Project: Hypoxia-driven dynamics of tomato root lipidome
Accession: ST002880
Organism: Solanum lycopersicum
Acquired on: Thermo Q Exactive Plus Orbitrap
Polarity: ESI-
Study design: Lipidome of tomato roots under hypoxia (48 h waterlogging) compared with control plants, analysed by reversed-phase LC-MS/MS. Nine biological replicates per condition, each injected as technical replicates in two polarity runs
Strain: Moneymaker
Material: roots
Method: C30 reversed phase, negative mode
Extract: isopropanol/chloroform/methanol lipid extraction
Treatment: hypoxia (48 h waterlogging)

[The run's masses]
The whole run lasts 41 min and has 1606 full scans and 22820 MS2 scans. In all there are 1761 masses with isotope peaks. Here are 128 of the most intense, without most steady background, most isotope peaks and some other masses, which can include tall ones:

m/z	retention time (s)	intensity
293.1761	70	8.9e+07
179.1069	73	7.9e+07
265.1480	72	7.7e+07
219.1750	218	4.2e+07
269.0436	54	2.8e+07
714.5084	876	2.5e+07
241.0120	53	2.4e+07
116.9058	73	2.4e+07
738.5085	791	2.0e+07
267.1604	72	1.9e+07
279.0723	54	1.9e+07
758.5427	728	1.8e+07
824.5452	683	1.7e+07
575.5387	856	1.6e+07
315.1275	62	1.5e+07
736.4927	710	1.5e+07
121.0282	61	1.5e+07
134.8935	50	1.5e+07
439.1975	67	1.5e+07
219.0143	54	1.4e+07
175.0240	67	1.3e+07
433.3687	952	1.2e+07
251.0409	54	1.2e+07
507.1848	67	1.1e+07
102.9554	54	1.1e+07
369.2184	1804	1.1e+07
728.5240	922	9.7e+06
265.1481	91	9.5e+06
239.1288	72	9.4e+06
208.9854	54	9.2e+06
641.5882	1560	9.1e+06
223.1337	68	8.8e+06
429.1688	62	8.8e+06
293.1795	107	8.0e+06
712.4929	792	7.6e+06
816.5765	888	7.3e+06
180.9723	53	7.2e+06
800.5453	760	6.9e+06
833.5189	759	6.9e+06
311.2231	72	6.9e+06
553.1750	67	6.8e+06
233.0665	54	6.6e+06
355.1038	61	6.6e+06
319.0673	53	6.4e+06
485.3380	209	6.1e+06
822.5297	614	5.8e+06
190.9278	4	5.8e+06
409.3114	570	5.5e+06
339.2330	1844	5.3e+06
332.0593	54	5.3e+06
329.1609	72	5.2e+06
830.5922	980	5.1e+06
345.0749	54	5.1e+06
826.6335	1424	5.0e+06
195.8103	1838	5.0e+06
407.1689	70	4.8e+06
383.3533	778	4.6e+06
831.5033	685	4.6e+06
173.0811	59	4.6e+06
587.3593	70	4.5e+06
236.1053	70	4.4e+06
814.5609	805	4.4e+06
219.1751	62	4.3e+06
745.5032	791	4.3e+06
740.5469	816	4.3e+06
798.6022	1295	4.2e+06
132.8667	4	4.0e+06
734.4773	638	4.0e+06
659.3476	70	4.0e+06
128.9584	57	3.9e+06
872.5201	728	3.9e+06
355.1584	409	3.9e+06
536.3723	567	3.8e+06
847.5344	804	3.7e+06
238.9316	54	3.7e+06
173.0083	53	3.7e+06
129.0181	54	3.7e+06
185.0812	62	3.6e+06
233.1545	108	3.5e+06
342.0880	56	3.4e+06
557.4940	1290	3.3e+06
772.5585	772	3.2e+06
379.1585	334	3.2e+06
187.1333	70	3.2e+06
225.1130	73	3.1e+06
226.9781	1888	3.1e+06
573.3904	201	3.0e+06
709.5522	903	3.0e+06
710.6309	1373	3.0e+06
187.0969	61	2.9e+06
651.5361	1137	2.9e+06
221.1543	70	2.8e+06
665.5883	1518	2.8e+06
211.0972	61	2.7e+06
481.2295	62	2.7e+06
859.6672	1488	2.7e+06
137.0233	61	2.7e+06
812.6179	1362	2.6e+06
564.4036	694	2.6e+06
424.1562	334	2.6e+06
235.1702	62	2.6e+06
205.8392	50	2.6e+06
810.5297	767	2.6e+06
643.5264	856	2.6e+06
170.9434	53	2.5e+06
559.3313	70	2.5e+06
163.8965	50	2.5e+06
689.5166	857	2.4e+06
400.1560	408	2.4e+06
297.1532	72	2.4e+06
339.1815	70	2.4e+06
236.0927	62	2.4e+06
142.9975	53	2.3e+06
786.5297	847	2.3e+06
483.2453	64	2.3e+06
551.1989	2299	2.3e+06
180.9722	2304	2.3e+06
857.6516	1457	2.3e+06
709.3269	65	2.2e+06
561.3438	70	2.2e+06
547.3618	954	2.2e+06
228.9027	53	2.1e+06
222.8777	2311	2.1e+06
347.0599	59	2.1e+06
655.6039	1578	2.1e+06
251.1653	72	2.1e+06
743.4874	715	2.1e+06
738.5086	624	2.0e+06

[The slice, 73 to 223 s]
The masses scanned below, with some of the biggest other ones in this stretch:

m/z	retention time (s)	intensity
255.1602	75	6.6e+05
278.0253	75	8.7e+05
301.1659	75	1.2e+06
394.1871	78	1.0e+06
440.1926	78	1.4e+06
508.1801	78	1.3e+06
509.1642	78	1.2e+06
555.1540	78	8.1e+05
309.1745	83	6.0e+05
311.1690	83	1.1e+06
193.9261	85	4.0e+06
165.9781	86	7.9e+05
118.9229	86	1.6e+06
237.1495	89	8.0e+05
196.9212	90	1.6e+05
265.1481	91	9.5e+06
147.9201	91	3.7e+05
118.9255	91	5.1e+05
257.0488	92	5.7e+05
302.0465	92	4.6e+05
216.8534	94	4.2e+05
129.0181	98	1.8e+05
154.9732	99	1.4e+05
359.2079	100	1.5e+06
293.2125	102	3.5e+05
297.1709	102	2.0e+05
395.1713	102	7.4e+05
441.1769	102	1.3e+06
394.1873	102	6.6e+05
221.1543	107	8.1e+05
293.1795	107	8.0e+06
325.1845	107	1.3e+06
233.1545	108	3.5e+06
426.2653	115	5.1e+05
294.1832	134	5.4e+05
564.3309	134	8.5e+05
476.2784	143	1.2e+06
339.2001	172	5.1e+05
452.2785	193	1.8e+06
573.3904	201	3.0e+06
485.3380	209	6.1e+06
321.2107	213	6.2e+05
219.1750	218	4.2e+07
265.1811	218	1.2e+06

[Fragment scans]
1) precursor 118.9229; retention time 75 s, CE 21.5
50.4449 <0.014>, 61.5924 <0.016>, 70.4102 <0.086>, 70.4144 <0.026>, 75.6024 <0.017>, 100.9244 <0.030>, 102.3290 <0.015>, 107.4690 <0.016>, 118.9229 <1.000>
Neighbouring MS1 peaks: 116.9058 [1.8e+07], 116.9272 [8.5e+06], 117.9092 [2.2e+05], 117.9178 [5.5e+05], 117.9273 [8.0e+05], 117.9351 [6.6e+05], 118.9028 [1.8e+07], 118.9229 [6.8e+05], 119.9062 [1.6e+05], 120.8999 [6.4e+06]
Likely inorganic or metal-containing ion. A better scan would help confirm this. The spectrum may be mixed.

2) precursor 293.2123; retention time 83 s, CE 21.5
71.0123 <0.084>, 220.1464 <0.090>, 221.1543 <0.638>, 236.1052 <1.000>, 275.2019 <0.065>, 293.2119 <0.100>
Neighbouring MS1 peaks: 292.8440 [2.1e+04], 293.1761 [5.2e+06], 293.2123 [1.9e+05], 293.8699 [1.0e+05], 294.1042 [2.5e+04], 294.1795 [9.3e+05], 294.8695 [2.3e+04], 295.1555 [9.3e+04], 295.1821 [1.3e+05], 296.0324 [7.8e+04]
C18H29O3-; most likely C18H30O3 as [M-H]-. No structure assigned. The spectrum may be mixed.

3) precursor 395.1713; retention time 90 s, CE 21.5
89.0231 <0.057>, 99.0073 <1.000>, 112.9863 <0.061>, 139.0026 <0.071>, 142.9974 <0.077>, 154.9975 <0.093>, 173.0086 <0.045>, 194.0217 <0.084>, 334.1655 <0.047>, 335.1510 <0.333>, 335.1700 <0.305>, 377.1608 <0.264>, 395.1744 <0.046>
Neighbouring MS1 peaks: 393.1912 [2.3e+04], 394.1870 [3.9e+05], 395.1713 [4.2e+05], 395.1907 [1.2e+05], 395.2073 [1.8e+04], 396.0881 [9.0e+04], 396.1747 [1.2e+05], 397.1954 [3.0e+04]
Losses from the precursor: H2O to 377.1608, C2H4O2 to 335.1510. Tentative composition C20H27O8-.

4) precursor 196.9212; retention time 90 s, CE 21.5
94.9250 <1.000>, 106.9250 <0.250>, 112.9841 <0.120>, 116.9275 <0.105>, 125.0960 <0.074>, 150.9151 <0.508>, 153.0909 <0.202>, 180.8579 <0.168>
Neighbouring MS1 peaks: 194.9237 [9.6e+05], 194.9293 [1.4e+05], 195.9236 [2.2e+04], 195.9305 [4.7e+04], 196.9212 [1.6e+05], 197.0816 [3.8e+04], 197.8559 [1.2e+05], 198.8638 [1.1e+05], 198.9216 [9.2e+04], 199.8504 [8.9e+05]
Likely inorganic or metal-containing ion.

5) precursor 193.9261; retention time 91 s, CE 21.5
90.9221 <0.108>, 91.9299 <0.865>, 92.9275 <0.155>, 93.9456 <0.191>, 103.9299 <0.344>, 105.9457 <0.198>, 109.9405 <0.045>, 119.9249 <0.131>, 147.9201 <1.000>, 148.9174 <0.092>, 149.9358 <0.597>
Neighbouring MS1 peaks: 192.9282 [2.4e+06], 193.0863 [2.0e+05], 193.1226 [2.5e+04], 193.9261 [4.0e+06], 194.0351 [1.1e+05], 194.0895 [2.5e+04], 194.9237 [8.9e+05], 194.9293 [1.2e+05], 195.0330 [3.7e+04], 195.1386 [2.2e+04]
Likely inorganic or metal-containing ion.

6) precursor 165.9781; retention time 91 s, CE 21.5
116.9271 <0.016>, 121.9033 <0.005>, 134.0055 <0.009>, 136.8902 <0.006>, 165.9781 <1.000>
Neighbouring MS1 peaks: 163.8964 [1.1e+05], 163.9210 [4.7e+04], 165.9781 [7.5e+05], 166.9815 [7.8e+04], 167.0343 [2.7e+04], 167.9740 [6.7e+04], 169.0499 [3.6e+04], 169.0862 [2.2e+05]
Likely inorganic or metal-containing ion.

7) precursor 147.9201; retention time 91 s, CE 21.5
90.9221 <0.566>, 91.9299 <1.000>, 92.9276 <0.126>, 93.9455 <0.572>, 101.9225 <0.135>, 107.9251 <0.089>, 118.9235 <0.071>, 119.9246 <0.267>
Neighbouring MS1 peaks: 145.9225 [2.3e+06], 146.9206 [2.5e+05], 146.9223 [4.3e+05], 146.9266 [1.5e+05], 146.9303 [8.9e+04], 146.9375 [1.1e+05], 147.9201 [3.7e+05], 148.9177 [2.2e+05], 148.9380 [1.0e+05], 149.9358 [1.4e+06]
Likely inorganic or metal-containing ion.

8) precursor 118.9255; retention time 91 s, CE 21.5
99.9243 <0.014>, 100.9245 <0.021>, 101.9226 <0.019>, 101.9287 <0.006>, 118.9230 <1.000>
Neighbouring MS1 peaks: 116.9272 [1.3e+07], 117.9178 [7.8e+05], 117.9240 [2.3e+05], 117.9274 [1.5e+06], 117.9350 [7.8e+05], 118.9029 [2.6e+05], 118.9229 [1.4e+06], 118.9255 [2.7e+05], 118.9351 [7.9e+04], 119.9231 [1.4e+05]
Likely inorganic or metal-containing ion.

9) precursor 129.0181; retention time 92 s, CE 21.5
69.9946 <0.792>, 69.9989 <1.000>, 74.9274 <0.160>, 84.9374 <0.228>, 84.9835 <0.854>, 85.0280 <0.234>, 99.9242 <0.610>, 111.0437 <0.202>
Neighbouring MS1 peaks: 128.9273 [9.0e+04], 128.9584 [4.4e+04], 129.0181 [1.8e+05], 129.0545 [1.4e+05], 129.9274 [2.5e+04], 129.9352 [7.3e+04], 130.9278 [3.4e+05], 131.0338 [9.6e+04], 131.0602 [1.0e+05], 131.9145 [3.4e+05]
Likely inorganic or metal-containing ion. A better scan would help confirm this. The spectrum may be mixed.

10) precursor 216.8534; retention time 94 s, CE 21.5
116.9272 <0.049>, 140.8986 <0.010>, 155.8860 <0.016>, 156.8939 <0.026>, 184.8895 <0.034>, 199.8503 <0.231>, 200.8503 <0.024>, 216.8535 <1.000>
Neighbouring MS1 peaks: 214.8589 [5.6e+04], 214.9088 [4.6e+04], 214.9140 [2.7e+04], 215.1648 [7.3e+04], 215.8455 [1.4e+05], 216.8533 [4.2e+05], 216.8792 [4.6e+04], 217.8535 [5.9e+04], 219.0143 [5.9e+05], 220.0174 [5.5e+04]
Likely inorganic or metal-containing ion.

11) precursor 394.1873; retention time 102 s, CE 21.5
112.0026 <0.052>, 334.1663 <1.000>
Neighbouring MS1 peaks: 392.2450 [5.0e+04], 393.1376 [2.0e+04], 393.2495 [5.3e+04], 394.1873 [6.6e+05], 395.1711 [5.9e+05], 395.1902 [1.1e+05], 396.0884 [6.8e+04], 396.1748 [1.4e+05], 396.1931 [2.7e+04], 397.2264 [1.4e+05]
Losses from the precursor: C2H4O2 to 334.1663. Tentative composition C20H28NO7-.

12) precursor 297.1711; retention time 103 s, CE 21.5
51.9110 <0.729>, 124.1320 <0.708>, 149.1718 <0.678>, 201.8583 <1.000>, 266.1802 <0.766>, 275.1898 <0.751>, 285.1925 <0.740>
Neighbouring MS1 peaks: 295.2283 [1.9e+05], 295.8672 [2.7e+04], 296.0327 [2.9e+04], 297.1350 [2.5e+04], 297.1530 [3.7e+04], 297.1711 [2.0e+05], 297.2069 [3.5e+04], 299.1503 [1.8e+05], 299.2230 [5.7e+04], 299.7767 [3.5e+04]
Ion formula C16H25O5-; adduct and structure open. A better scan would help confirm this.

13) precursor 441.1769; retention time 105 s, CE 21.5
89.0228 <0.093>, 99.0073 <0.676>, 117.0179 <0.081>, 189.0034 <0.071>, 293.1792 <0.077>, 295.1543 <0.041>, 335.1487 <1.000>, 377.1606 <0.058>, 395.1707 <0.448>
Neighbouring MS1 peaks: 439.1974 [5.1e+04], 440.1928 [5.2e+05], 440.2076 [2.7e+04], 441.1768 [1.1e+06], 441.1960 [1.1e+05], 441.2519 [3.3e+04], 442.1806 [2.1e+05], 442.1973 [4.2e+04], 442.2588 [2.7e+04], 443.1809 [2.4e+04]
Losses from the precursor: CH2O2 to 395.1707. Tentative composition C21H29O10-.

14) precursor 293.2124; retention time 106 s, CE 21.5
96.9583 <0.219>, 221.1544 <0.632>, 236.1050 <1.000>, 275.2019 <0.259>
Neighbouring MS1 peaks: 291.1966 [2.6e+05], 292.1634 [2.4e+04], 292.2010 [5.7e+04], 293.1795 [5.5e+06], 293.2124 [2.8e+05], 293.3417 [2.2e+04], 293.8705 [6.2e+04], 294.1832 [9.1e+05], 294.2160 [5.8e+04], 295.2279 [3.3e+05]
Ion formula C18H29O3-; adduct and structure open. A better scan would help confirm this. The spectrum may be mixed.

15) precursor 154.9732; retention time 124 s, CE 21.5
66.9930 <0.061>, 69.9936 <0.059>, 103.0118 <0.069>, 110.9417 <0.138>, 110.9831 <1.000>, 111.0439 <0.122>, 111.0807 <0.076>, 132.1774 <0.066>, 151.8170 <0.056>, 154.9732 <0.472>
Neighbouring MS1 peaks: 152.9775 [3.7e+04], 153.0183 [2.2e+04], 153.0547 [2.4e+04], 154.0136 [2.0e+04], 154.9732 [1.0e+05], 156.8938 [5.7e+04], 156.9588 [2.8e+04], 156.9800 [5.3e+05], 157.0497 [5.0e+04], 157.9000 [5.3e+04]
Likely inorganic or metal-containing ion.

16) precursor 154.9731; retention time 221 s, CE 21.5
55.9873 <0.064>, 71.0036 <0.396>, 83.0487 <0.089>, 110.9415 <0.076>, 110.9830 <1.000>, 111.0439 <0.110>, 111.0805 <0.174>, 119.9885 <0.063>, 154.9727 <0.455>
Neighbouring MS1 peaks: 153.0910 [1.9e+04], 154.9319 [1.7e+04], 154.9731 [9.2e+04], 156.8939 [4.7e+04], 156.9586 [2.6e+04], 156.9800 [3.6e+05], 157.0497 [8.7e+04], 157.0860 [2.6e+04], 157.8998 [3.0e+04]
Likely inorganic or metal-containing ion.

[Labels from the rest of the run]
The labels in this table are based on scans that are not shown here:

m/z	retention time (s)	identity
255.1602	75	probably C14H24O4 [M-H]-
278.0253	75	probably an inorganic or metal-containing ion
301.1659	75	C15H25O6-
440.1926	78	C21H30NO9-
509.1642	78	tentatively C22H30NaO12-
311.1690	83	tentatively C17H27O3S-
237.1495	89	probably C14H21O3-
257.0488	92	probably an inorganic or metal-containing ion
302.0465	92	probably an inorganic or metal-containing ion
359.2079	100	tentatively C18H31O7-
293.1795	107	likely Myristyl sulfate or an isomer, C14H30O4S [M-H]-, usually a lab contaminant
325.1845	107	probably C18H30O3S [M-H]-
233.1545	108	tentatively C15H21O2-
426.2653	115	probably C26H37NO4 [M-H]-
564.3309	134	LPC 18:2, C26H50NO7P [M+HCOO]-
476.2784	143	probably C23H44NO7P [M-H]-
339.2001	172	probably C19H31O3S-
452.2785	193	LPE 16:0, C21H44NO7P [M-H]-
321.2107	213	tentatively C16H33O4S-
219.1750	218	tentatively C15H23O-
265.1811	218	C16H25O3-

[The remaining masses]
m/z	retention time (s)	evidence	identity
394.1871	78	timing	probably [M-H]- of the molecule that gives 440.1926 (C20H29NO7)
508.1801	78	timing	probably [M+HCOO+HCOONa]- of the molecule that gives 440.1926 (C20H29NO7)
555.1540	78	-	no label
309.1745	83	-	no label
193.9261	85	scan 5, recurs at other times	probably an inorganic or metal-containing ion (perhaps background, or a peak's tail)
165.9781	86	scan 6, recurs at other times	probably an inorganic or metal-containing ion (perhaps background, or a peak's tail)
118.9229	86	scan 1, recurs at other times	probably an inorganic or metal-containing ion (perhaps background, or a peak's tail)
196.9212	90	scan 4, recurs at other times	probably an inorganic or metal-containing ion (perhaps background, or a peak's tail)
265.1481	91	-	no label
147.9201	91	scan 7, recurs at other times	probably an inorganic or metal-containing ion (perhaps background, or a peak's tail)
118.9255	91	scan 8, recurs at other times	probably an inorganic or metal-containing ion (perhaps background, or a peak's tail)
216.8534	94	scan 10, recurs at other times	probably an inorganic or metal-containing ion (perhaps background, or a peak's tail)
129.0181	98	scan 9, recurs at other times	probably an inorganic or metal-containing ion (perhaps background, or a peak's tail)
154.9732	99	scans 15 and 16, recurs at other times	probably an inorganic or metal-containing ion (perhaps background, or a peak's tail)
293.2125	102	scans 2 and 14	probably C18H30O3 [M-H]- (the spectrum may be mixed)
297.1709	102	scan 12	probably C16H25O5-
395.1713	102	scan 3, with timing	C20H27O8-, probably an in-source fragment of the molecule that gives 441.1769 (tentatively C21H29O10-)
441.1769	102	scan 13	tentatively C21H29O10-
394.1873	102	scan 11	tentatively C20H28NO7-
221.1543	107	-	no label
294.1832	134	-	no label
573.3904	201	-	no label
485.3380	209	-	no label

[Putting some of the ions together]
- At 78 s, 3 masses probably come from one molecule, C20H29NO7: 440.1926 [M+HCOO]-, 394.1871 [M-H]- and 508.1801 [M+HCOO+HCOONa]-.